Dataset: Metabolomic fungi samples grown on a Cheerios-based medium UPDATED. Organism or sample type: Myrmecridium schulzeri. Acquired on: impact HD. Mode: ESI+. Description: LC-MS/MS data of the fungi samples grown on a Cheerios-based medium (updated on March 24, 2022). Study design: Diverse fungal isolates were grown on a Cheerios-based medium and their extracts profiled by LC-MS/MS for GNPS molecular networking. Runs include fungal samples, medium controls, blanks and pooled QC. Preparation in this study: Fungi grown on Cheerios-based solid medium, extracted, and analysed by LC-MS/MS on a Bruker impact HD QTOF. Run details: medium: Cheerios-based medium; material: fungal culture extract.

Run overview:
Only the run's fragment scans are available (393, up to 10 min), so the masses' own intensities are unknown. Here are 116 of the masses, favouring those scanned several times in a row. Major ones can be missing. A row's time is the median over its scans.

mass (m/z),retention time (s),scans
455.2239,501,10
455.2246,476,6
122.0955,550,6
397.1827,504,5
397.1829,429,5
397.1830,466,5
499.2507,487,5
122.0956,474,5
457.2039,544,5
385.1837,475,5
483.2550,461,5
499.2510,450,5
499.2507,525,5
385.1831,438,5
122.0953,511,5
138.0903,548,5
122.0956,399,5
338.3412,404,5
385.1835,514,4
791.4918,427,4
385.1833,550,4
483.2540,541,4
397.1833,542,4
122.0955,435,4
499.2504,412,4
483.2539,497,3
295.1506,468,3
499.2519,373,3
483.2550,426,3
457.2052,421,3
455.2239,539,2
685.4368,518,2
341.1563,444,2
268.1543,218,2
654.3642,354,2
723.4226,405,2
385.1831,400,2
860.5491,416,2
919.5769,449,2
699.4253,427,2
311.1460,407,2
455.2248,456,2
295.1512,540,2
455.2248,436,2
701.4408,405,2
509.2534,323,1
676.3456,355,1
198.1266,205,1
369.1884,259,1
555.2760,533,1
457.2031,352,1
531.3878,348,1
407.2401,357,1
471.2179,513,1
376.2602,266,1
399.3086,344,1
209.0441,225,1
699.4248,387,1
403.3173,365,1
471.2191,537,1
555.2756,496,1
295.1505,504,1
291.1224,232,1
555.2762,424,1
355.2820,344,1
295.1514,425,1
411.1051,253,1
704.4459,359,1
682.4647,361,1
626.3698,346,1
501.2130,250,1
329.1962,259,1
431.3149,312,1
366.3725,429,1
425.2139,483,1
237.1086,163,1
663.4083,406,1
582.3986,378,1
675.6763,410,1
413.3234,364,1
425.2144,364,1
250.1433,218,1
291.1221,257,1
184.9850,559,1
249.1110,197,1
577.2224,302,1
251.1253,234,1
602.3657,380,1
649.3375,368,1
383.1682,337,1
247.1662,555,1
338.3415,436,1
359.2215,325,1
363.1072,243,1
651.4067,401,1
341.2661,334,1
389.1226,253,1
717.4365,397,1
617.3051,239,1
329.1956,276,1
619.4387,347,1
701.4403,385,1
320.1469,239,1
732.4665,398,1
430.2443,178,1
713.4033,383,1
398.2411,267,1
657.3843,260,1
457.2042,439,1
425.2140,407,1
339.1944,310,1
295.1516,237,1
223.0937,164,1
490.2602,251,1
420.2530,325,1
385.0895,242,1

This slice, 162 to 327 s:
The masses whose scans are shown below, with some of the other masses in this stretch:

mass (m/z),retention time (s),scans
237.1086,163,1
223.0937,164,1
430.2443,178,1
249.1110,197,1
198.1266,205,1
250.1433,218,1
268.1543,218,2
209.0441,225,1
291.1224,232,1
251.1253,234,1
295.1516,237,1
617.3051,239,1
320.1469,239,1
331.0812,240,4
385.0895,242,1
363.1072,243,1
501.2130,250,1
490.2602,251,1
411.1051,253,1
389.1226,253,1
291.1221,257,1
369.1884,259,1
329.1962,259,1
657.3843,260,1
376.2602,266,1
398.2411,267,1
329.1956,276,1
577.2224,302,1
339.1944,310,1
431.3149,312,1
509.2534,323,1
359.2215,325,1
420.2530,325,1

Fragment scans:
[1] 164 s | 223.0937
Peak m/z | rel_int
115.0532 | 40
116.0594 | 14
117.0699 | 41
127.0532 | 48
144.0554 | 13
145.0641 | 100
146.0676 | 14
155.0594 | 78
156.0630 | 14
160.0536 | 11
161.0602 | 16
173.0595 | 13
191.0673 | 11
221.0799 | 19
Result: Likely formula C10H16O4 ([M+Na]+, ion C10H16NaO4+). This scan alone may not settle the call.
Peak assignments:
- 115.0532 C9H7+
- 117.0699 C9H9+
- 127.0532 C10H7+
- 145.0641 C10H9O+
- 191.0673 C9H12NaO3+ loss of CH4O

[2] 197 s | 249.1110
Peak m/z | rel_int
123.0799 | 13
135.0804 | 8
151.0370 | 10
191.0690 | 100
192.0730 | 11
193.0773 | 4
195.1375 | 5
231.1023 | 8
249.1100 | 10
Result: Likely formula C14H16O4 ([M+H]+, ion C14H17O4+).
Peak assignments:
- 135.0804 C9H11O+ loss of C5H6O3
- 191.0690 C11H11O3+ loss of C3H6O
- 231.1023 C14H15O3+ loss of H2O
- 249.1100 precursor

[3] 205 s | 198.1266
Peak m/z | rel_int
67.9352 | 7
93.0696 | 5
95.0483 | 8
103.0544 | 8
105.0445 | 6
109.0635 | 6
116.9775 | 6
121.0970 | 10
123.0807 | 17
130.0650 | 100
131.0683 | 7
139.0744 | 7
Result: Ion formula probably C14H16N+. May be an in-source fragment.
Peak assignments:
- 93.0696 C7H9+ loss of C7H7N
- 103.0544 C8H7+ loss of C6H9N
- 130.0650 C9H8N+ loss of C5H8

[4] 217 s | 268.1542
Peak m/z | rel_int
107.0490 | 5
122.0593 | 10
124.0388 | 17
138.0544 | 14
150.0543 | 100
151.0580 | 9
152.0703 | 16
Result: Composition C14H22NO4+; not identified further.
Peak assignments:
- 107.0490 C7H7O+ loss of C7H15NO3
- 122.0593 C7H8NO+ loss of C7H14O3
- 124.0388 C6H6NO2+ loss of C8H16O2
- 138.0544 C7H8NO2+ loss of C7H14O2
- 150.0543 C8H8NO2+ loss of C6H14O2
- 152.0703 C8H10NO2+ loss of C6H12O2

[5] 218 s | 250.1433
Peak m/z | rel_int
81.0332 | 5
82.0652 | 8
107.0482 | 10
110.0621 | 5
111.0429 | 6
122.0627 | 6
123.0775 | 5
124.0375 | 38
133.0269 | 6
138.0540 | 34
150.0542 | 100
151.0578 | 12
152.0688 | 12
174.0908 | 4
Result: Composition C14H20NO3+; not identified further.
Peak assignments:
- 81.0332 C5H5O+ loss of C9H15NO2
- 82.0652 C5H8N+ loss of C9H12O3
- 107.0482 C7H7O+ loss of C7H13NO2
- 111.0429 C6H7O2+ loss of C8H13NO
- 133.0269 C8H5O2+ loss of C6H15NO
- 138.0540 C7H8NO2+ loss of C7H12O
- 150.0542 C8H8NO2+ loss of C6H12O
- 174.0908 C11H12NO+ loss of C3H8O2

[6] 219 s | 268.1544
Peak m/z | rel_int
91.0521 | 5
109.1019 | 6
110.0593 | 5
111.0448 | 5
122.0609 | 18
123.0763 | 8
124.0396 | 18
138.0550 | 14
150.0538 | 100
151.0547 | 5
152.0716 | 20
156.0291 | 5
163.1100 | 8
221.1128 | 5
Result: Composition C14H22NO4+; not identified further.
Peak assignments:
- 109.1019 C8H13+ loss of C6H9NO4
- 110.0593 C6H8NO+ loss of C8H14O3
- 111.0448 C6H7O2+ loss of C8H15NO2
- 122.0609 C7H8NO+ loss of C7H14O3
- 124.0396 C6H6NO2+ loss of C8H16O2
- 138.0550 C7H8NO2+ loss of C7H14O2
- 150.0538 C8H8NO2+ loss of C6H14O2
- 156.0291 C6H6NO4+ loss of C8H16

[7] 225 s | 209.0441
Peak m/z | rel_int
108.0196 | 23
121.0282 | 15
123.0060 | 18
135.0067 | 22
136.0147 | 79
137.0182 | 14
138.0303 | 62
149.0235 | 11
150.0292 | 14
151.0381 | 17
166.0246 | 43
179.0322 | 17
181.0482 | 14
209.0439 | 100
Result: Composition C10H9O5+; not identified further.
Peak assignments:
- 108.0196 C6H4O2+•
- 121.0282 C7H5O2+ loss of C3H4O3
- 136.0147 C7H4O3+•
- 138.0303 C7H6O3+•
- 149.0235 C8H5O3+ loss of C2H4O2
- 151.0381 C8H7O3+ loss of C2H2O2
- 166.0246 C8H6O4+•
- 179.0322 C9H7O4+ loss of CH2O
- 181.0482 C9H9O4+ loss of CO
- 209.0439 precursor

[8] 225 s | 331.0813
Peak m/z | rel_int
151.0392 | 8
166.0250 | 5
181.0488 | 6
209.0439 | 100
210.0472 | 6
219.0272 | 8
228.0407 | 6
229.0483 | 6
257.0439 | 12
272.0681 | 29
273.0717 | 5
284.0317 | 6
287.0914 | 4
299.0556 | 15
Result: Composition C17H15O7+; not identified further.
Peak assignments:
- 151.0392 C8H7O3+ loss of C9H8O4
- 181.0488 C9H9O4+ loss of C8H6O3
- 209.0439 C10H9O5+ loss of C7H6O2
- 219.0272 C11H7O5+ loss of C6H8O2
- 229.0483 C13H9O4+ loss of C4H6O3
- 257.0439 C14H9O5+ loss of C3H6O2
- 272.0681 C15H12O5+•
- 287.0914 C16H15O5+ loss of CO2
- 299.0556 C16H11O6+ loss of CH4O

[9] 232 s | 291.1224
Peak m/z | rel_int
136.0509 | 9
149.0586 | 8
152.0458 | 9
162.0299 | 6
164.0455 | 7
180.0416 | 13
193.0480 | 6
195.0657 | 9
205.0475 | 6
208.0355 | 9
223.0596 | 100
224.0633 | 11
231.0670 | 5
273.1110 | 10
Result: Likely formula C16H18O5 ([M+H]+, ion C16H19O5+).
Peak assignments:
- 149.0586 C9H9O2+ loss of C7H10O3
- 180.0416 C9H8O4+•
- 193.0480 C10H9O4+ loss of C6H10O
- 195.0657 C10H11O4+ loss of C6H8O
- 205.0475 C11H9O4+ loss of C5H10O
- 223.0596 C11H11O5+ loss of C5H8
- 273.1110 C16H17O4+ loss of H2O

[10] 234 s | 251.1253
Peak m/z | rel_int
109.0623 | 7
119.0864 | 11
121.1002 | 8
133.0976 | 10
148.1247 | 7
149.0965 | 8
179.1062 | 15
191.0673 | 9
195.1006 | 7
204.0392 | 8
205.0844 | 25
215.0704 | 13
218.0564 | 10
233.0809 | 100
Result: Unassigned.

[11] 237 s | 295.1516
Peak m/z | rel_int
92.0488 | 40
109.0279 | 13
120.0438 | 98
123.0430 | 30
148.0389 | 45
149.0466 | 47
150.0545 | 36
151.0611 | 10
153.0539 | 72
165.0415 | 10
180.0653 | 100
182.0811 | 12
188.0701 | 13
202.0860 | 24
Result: Small ions: 92.0488 C6H6N+.

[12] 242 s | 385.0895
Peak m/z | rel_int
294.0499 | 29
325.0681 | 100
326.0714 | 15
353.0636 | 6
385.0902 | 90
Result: [M+Na]+ of methyl asterrate (C18H18O8); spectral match. COC(=O)c1cc(O)cc(OC)c1Oc1cc(C)cc(O)c1C(=O)OC. Compound class: Benzene and substituted derivatives.
Peak assignments:
- 325.0681 C16H14NaO6+ loss of C2H4O2
- 353.0636 C17H14NaO7+ loss of CH4O
- 385.0902 precursor

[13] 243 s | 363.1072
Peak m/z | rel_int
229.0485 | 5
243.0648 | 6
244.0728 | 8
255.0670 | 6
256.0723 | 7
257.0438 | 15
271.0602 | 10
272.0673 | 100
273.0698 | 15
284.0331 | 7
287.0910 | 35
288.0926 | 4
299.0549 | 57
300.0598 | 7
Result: Elutes with scan 12, and together they fit one molecule, C18H18O8, as [M+Na]+ there and [M+H]+ here. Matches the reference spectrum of methyl asterrate. Formula C18H18O8, ion [M+H]+, structure COC(=O)c1cc(O)cc(OC)c1Oc1cc(C)cc(O)c1C(=O)OC. (Benzene and substituted derivatives).
Peak assignments:
- 229.0485 C13H9O4+ loss of C5H10O4
- 243.0648 C14H11O4+ loss of C4H8O4
- 257.0438 C14H9O5+ loss of C4H10O3
- 271.0602 C15H11O5+ loss of C3H8O3
- 272.0673 C15H12O5+•
- 287.0910 C16H15O5+ loss of C2H4O3
- 299.0549 C16H11O6+

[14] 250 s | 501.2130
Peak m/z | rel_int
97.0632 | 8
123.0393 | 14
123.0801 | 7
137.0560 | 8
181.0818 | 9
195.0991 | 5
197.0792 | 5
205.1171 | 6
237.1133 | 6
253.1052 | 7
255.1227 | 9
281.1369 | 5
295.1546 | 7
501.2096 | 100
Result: No confident match or formula.

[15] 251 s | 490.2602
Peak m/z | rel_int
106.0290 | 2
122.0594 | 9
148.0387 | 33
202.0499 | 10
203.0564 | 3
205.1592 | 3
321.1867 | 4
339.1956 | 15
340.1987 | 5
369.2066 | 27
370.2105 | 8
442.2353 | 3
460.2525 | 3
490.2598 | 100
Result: Likely formula C30H35NO5 ([M+H]+, ion C30H36NO5+).
Peak assignments:
- 106.0290 C6H4NO+
- 122.0594 C7H8NO+
- 148.0387 C8H6NO2+
- 202.0499 C11H8NO3+
- 205.1592 C14H21O+
- 339.1956 C22H27O3+ loss of C8H9NO2
- 369.2066 C23H29O4+ loss of C7H7NO
- 442.2353 C29H32NO3+ loss of CH4O2
- 490.2598 precursor
Candidates for C30H35NO5 [M+H]+, with the chance of each:
- decaturin C, CC1=CCC2C34CCC(O)(OC3)C(C)(C)C4CCC2(C)C12Cc1c(cc(-c3cccnc3)oc1=O)O2: 0.15
- CC1=CCC2C3(C)CCC(=O)C(C)(C)C3CCC2(C)C12Oc1cc(-c3cccnc3)oc(=O)c1C2O (in silico): 0.03
- other: 0.82

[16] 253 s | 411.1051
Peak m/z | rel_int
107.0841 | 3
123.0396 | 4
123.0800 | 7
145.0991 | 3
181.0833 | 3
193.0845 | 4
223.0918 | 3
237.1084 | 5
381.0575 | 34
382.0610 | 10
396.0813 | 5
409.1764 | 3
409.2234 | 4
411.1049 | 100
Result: Tentatively 3-O-methylfunicone, CC=Cc1occ(C(=O)c2c(OC)cc(OC)cc2C(=O)OC)c(=O)c1OC (C20H20O8, [M+Na]+).
Peak assignments:
- 381.0575 C18H14NaO8+ loss of C2H6
- 396.0813 C19H17NaO8+•
- 411.1049 precursor
Candidates for C20H20O8 [M+Na]+, with the chance of each:
- 3-O-methylfunicone, CC=Cc1occ(C(=O)c2c(OC)cc(OC)cc2C(=O)OC)c(=O)c1OC: 0.55
- COc1ccc(-c2oc3c(OC)c(OC)cc(OC)c3c(=O)c2O)cc1OC: 0.06
- other: 0.39

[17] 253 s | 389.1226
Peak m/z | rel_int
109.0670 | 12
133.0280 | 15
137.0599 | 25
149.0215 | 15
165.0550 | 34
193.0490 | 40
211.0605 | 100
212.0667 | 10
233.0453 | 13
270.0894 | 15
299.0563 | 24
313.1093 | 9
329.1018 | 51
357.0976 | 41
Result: Comes out with scan 16, and together they fit one molecule, C20H20O8, as [M+Na]+ there and [M+H]+ here. [M+H]+ of C20H20O8. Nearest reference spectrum 3-O-methylfunicone, CC=Cc1occ(C(=O)c2c(OC)cc(OC)cc2C(=O)OC)c(=O)c1OC; the fit is partial, so an isomer is as likely. Compound class: Organic oxygen compounds / Organooxygen compounds.
Peak assignments:
- 133.0280 C8H5O2+
- 165.0550 C9H9O3+
- 193.0490 C10H9O4+ loss of C10H12O4
- 211.0605 C10H11O5+ loss of C10H10O3
- 233.0453 C12H9O5+ loss of C8H12O3
- 270.0894 C16H14O4+•
- 299.0563 C16H11O6+ loss of C4H10O2
- 329.1018 C18H17O6+ loss of C2H4O2
- 357.0976 C19H17O7+ loss of CH4O

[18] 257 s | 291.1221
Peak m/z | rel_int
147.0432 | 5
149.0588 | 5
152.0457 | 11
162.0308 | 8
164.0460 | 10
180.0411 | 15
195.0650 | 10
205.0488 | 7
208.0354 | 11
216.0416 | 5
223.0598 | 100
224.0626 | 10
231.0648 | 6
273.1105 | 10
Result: Likely formula C16H18O5 ([M+H]+, ion C16H19O5+).
Peak assignments:
- 147.0432 C9H7O2+ loss of C7H12O3
- 149.0588 C9H9O2+ loss of C7H10O3
- 152.0457 C8H8O3+•
- 180.0411 C9H8O4+•
- 195.0650 C10H11O4+ loss of C6H8O
- 205.0488 C11H9O4+ loss of C5H10O
- 208.0354 C10H8O5+•
- 223.0598 C11H11O5+ loss of C5H8
- 231.0648 C13H11O4+ loss of C3H8O
- 273.1105 C16H17O4+ loss of H2O

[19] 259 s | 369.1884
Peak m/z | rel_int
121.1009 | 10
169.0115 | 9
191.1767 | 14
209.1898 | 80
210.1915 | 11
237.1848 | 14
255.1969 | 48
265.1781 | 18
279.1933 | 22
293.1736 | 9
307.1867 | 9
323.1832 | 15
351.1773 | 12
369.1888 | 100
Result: Tentatively 3-Hydroxytetradecane-1,3,4-tricarboxylate, CCCCCCCCCCC(C(=O)O)C(O)(CCC(=O)O)C(=O)O or a related isomer (C17H30O7, [M+Na]+).
Peak assignments:
- 121.1009 C9H13+
- 209.1898 C14H25O+ loss of C3H5NaO6
- 237.1848 C15H25O2+ loss of C2H5NaO5
- 255.1969 C15H27O3+ loss of C2H3NaO4
- 307.1867 C16H28NaO4+ loss of CH2O3
- 323.1832 C16H28NaO5+ loss of CH2O2
- 351.1773 C17H28NaO6+ loss of H2O
- 369.1888 precursor
Candidates for C17H30O7 [M+Na]+, with the chance of each:
- 3-Hydroxytetradecane-1,3,4-tricarboxylate, CCCCCCCCCCC(C(=O)O)C(O)(CCC(=O)O)C(=O)O: 0.37
- 2-hydroxytetradecane-1,2,3-tricarboxylic acid, CCCCCCCCCCCC(C(=O)O)C(O)(CC(=O)O)C(=O)O: 0.12
- other: 0.51

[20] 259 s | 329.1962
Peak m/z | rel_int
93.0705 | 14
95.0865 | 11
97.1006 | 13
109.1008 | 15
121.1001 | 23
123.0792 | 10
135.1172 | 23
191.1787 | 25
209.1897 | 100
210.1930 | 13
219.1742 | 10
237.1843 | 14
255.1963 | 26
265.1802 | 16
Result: Comes out with scan 19, and together they fit one molecule, C17H30O7, as [M+Na]+ there and [M+H-H2O]+ here. Going by this scan only: Level 3: C17H28O6 | [M+H]+ | 2-[(1S)-1-carboxyundecyl]-5-oxotetrahydrofuran-2-carboxylic acid or isomer | CCCCCCCCCCC(C(=O)O)C1(C(=O)O)CCC(=O)O1 Branching and double-bond position are not determined by this spectrum. Compound class: Organic acids and derivatives > Carboxylic acids and derivatives.
Peak assignments:
- 93.0705 C7H9+
- 95.0865 C7H11+
- 109.1008 C8H13+
- 121.1001 C9H13+
- 135.1172 C10H15+ loss of C7H14O6
- 191.1787 C14H23+ loss of C3H6O6
- 209.1897 C14H25O+ loss of C3H4O5
- 219.1742 C15H23O+ loss of C2H6O5
- 237.1843 C15H25O2+ loss of C2H4O4
- 255.1963 C15H27O3+ loss of C2H2O3
- 265.1802 C16H25O3+ loss of CH2O2 + H2O

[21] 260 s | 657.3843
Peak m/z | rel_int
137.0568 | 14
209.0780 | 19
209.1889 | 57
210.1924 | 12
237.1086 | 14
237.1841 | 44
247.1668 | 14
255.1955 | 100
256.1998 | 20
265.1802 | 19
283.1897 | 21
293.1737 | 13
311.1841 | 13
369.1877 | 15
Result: Composition C34H57O12+; not identified further. This scan alone may not settle the call.
Peak assignments:
- 209.1889 C14H25O+
- 237.1841 C15H25O2+
- 247.1668 C16H23O2+
- 255.1955 C15H27O3+
- 265.1802 C16H25O3+
- 283.1897 C16H27O4+
- 293.1737 C17H25O4+
- 311.1841 C17H27O5+
- 369.1877 C19H29O7+

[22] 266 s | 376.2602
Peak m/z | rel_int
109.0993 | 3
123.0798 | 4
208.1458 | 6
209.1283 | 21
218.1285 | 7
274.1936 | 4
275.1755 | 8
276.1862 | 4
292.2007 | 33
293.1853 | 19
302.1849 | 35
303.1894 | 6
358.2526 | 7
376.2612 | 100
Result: Tentatively CC(C)(C)C(=O)Nc1cc(NC(=O)C(C)(C)C)cc(NC(=O)C(C)(C)C)c1 (C21H33N3O3, [M+H]+). Likely class: Benzene and substituted derivatives.
Peak assignments:
- 208.1458 C13H20O2+•
- 209.1283 C11H17N2O2+ loss of C10H17NO
- 218.1285 C12H16N3O+ loss of C9H18O2
- 274.1936 C18H26O2+•
- 275.1755 C16H23N2O2+ loss of C5H11NO
- 292.2007 C16H26N3O2+ loss of C5H8O
- 293.1853 C16H25N2O3+ loss of C5H9N
- 302.1849 C17H24N3O2+ loss of C4H10O
- 376.2612 precursor
Candidates for C21H33N3O3 [M+H]+, with the chance of each:
- CC(C)(C)C(=O)Nc1cc(NC(=O)C(C)(C)C)cc(NC(=O)C(C)(C)C)c1: 0.67
- other: 0.33

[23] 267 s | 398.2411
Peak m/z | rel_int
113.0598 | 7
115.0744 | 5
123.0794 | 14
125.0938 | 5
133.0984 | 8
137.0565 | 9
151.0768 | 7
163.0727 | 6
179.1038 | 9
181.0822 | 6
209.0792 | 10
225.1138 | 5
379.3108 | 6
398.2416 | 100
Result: Comes out with scan 22, and together they fit one molecule, C21H33N3O3, as [M+H]+ there and [M+Na]+ here. Tentatively CC(C)(C)C(=O)Nc1cc(NC(=O)C(C)(C)C)cc(NC(=O)C(C)(C)C)c1 (C21H33N3O3, [M+Na]+). This ion alone may not settle the call.
Peak assignments:
- 113.0598 C6H9O2+
- 115.0744 C6H11O2+
- 125.0938 C6H14NaO+
- 163.0727 C8H12NaO2+
- 179.1038 C9H16NaO2+
- 398.2416 precursor

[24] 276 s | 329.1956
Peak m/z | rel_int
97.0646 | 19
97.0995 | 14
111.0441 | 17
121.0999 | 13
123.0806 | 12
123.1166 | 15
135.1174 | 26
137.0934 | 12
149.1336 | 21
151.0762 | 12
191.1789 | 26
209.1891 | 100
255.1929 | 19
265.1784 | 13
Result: [M+H]+ of C17H28O6: CCCCCCCCCCC(C(=O)O)C1(C(=O)O)CCC(=O)O1, or an isomer much like it.
Peak assignments:
- 97.0646 C6H9O+
- 111.0441 C6H7O2+
- 121.0999 C9H13+
- 123.1166 C9H15+
- 135.1174 C10H15+ loss of C7H14O6
- 151.0762 C9H11O2+ loss of C8H18O4
- 191.1789 C14H23+ loss of C3H6O6
- 209.1891 C14H25O+ loss of C3H4O5
- 265.1784 C16H25O3+ loss of CH2O2 + H2O

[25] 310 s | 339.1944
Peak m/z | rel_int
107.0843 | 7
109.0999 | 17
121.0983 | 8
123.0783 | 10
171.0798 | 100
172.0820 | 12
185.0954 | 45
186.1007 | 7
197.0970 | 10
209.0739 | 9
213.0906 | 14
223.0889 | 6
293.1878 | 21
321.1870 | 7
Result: Likely formula C22H26O3 ([M+H]+, ion C22H27O3+).
Peak assignments:
- 107.0843 C8H11+
- 109.0999 C8H13+
- 171.0798 C12H11O+ loss of C10H16O2
- 185.0954 C13H13O+ loss of C9H14O2
- 197.0970 C14H13O+ loss of C8H14O2
- 213.0906 C14H13O2+ loss of C8H14O
- 293.1878 C21H25O+ loss of CH2O2
Candidates for C22H26O3 [M+H]+, with the chance of each:
- CC#CC1(O)CCC2C3C=CC4=CC(=O)C=CC4(C)C3C(O)CC21C: 0.22
- CC12C=CC(=O)C=C1C=CC1C2CCC2(C)C1CCC21CCC(=O)O1: 0.13
- other: 0.65

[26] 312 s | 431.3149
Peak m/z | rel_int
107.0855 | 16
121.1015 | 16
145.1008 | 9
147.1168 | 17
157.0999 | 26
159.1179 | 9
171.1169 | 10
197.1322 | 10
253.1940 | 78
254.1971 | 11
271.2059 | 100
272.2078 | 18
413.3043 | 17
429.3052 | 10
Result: Composition C27H43O4+; not identified further. Likely class: Steroids and steroid derivatives.
Peak assignments:
- 107.0855 C8H11+
- 121.1015 C9H13+
- 145.1008 C11H13+
- 147.1168 C11H15+
- 157.0999 C12H13+
- 171.1169 C13H15+
- 197.1322 C15H17+
- 253.1940 C19H25+ loss of C8H18O4
- 271.2059 C19H27O+ loss of C8H16O3
- 413.3043 C27H41O3+ loss of H2O

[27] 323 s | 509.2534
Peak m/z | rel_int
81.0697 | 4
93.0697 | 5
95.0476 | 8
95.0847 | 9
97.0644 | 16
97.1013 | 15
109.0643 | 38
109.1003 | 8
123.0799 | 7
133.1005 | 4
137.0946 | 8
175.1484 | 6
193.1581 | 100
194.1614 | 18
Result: Tentatively Phenylpyropene B, CC(=O)OCC1(C)C(OC(C)=O)CCC2(C)C3Cc4c(cc(-c5ccccc5)oc4=O)OC3(C)CCC12 (C30H36O7, [M+H]+). This scan alone may not settle the call.
Peak assignments:
- 81.0697 C6H9+
- 93.0697 C7H9+
- 95.0847 C7H11+
- 97.0644 C6H9O+
- 97.1013 C7H13+
- 109.0643 C7H9O+
- 109.1003 C8H13+
- 133.1005 C10H13+
- 137.0946 C9H13O+
- 175.1484 C13H19+
- 193.1581 C13H21O+
Candidates for C30H36O7 [M+H]+, with the chance of each:
- Phenylpyropene B, CC(=O)OCC1(C)C(OC(C)=O)CCC2(C)C3Cc4c(cc(-c5ccccc5)oc4=O)OC3(C)CCC12: 0.65
- other: 0.35

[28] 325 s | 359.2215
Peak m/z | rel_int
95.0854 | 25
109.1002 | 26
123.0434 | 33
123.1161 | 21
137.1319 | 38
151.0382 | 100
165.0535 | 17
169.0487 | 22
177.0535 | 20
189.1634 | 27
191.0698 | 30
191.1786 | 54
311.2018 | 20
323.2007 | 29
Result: Composition C22H31O4+; not identified further.
Peak assignments:
- 95.0854 C7H11+
- 109.1002 C8H13+
- 123.1161 C9H15+
- 137.1319 C10H17+
- 151.0382 C8H7O3+
- 165.0535 C9H9O3+ loss of C13H22O
- 169.0487 C8H9O4+ loss of C14H22
- 177.0535 C10H9O3+ loss of C12H22O
- 189.1634 C14H21+ loss of C8H10O4
- 191.0698 C11H11O3+ loss of C11H20O
- 191.1786 C14H23+ loss of C8H8O4
- 311.2018 C21H27O2+ loss of CH4O2
- 323.2007 C22H27O2+ loss of 2 H2O

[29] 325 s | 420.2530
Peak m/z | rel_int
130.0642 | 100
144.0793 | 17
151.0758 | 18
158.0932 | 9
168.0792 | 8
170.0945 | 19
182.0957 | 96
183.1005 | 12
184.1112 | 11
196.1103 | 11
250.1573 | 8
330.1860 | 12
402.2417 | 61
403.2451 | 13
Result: Likely formula C27H33NO3 ([M+H]+, ion C27H34NO3+).
Peak assignments:
- 130.0642 C9H8N+
- 144.0793 C10H10N+
- 151.0758 C9H11O2+
- 168.0792 C12H10N+
- 182.0957 C13H12N+
- 184.1112 C13H14N+
- 196.1103 C14H14N+
- 250.1573 C18H20N+ loss of C9H14O3
- 330.1860 C23H24NO+ loss of C4H10O2
- 402.2417 C27H32NO2+ loss of H2O
Candidates for C27H33NO3 [M+H]+, with the chance of each:
- 13-Desoxypaxilline, CC(C)(O)C1OC2CCC3(C)C(CCC4Cc5c([nH]c6ccccc56)C43C)C2=CC1=O: 0.16
- CC(C)C1OC2CCC3(C)C(O)(CCC4Cc5c([nH]c6ccccc56)C43C)C2=CC1=O (in silico): 0.04
- other: 0.80

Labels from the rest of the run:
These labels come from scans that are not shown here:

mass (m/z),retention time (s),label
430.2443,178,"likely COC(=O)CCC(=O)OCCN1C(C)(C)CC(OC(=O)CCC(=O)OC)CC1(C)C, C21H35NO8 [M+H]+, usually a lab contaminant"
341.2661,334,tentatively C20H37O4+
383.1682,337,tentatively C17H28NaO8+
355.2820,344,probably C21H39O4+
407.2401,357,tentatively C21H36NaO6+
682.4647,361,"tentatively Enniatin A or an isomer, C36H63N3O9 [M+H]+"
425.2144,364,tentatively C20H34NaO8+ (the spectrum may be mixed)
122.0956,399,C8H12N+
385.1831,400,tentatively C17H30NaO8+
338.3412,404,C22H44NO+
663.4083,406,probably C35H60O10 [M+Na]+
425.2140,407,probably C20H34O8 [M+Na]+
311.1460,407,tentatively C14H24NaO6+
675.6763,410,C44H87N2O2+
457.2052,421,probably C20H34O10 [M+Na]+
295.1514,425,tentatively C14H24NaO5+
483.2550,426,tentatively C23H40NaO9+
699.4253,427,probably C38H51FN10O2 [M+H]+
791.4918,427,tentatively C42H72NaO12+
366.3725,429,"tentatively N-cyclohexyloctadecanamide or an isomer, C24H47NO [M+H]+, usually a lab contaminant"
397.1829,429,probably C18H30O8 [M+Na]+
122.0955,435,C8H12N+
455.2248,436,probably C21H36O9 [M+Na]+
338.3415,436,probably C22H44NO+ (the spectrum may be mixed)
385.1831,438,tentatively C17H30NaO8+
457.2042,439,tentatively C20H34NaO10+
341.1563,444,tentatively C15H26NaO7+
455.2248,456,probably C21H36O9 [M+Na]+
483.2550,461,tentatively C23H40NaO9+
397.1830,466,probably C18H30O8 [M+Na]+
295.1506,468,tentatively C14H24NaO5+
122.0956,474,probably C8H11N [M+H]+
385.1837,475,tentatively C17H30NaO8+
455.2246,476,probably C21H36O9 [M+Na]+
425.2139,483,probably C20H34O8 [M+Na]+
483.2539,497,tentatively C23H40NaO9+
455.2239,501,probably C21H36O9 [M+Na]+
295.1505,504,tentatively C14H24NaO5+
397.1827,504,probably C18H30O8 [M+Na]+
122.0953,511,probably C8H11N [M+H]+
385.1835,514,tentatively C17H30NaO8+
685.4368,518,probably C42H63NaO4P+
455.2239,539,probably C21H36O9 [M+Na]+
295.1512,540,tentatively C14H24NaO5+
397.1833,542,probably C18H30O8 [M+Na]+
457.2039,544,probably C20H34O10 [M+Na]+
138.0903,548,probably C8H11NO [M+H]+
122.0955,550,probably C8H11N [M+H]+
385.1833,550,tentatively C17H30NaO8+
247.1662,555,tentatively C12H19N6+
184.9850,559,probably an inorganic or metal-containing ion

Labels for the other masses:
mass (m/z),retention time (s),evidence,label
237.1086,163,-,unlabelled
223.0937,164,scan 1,probably C10H16O4 [M+Na]+
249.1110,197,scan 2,probably C14H16O4 [M+H]+
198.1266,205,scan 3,tentatively C14H16N+
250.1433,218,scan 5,C14H20NO3+
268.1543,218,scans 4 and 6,C14H22NO4+
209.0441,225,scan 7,C10H9O5+
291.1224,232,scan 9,probably C16H18O5 [M+H]+
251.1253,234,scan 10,unlabelled
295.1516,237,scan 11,unlabelled
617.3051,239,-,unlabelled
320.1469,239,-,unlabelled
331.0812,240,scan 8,C17H15O7+
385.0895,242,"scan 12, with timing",probably [M+Na]+ of the molecule that gives 363.1072 (putatively methyl asterrate)
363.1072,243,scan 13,"putatively methyl asterrate, C18H18O8 [M+H]+"
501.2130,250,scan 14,unlabelled
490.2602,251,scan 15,probably C30H35NO5 [M+H]+
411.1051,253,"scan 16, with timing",probably [M+Na]+ of the molecule that gives 389.1226 (tentatively 3-O-methylfunicone or an isomer)
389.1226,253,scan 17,"tentatively 3-O-methylfunicone or an isomer, C20H20O8 [M+H]+"
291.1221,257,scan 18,probably C16H18O5 [M+H]+
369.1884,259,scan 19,"tentatively 3-Hydroxytetradecane-1,3,4-tricarboxylate or an isomer, C17H30O7 [M+Na]+"
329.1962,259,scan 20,"tentatively 2-[(1S)-1-carboxyundecyl]-5-oxotetrahydrofuran-2-carboxylic acid or an isomer, C17H28O6 [M+H]+"
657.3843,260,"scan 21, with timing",probably [2M+H]+ of the molecule that gives 329.1962 (C17H28O6)
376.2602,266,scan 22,"tentatively CC(C)(C)C(=O)Nc1cc(NC(=O)C(C)(C)C)cc(NC(=O)C(C)(C)C)c1, C21H33N3O3 [M+H]+, usually a lab contaminant"
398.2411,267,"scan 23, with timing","probably [M+Na]+ of the molecule that gives 376.2602 (C21H33N3O3), usually a lab contaminant"
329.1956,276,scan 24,"CCCCCCCCCCC(C(=O)O)C1(C(=O)O)CCC(=O)O1 or an isomer, C17H28O6 [M+H]+"
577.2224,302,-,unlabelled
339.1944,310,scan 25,probably C22H26O3 [M+H]+
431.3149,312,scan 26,C27H43O4+
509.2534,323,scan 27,"tentatively Phenylpyropene B, C30H36O7 [M+H]+"
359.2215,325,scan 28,C22H31O4+
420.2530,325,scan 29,probably C27H33NO3 [M+H]+
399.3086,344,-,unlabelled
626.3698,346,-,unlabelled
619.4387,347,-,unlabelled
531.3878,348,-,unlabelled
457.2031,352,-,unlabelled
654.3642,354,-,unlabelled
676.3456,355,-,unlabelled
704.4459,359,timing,probably [M+Na]+ of the molecule that gives 682.4647 (tentatively Enniatin A or an isomer)
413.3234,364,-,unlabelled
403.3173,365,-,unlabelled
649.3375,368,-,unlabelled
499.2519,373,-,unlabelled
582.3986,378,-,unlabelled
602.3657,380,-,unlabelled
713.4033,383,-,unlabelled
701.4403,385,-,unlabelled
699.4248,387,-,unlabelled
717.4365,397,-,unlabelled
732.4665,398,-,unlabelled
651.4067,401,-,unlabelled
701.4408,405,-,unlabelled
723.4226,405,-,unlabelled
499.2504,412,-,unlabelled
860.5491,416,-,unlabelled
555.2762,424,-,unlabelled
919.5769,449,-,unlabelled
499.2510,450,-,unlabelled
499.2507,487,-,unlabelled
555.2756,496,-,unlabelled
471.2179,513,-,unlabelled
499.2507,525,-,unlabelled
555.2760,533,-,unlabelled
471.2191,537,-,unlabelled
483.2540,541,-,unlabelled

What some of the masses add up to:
- At 243 s, 2 masses probably come from one molecule, putatively methyl asterrate (C18H18O8): 363.1072 [M+H]+ and 385.0895 [M+Na]+.
- At 253 s, 2 masses probably come from one molecule, tentatively 3-O-methylfunicone or an isomer (C20H20O8): 389.1226 [M+H]+ and 411.1051 [M+Na]+.
- At 259 s, 2 masses probably come from one molecule, tentatively 2-[(1S)-1-carboxyundecyl]-5-oxotetrahydrofuran-2-carboxylic acid or an isomer (C17H28O6): 329.1962 [M+H]+ and 657.3843 [2M+H]+.
- At 266 s, 2 masses probably come from one molecule, tentatively CC(C)(C)C(=O)Nc1cc(NC(=O)C(C)(C)C)cc(NC(=O)C(C)(C)C)c1 (C21H33N3O3), usually a lab contaminant: 376.2602 [M+H]+ and 398.2411 [M+Na]+.
- At 361 s, 2 masses probably come from one molecule, tentatively Enniatin A or an isomer (C36H63N3O9): 682.4647 [M+H]+ and 704.4459 [M+Na]+.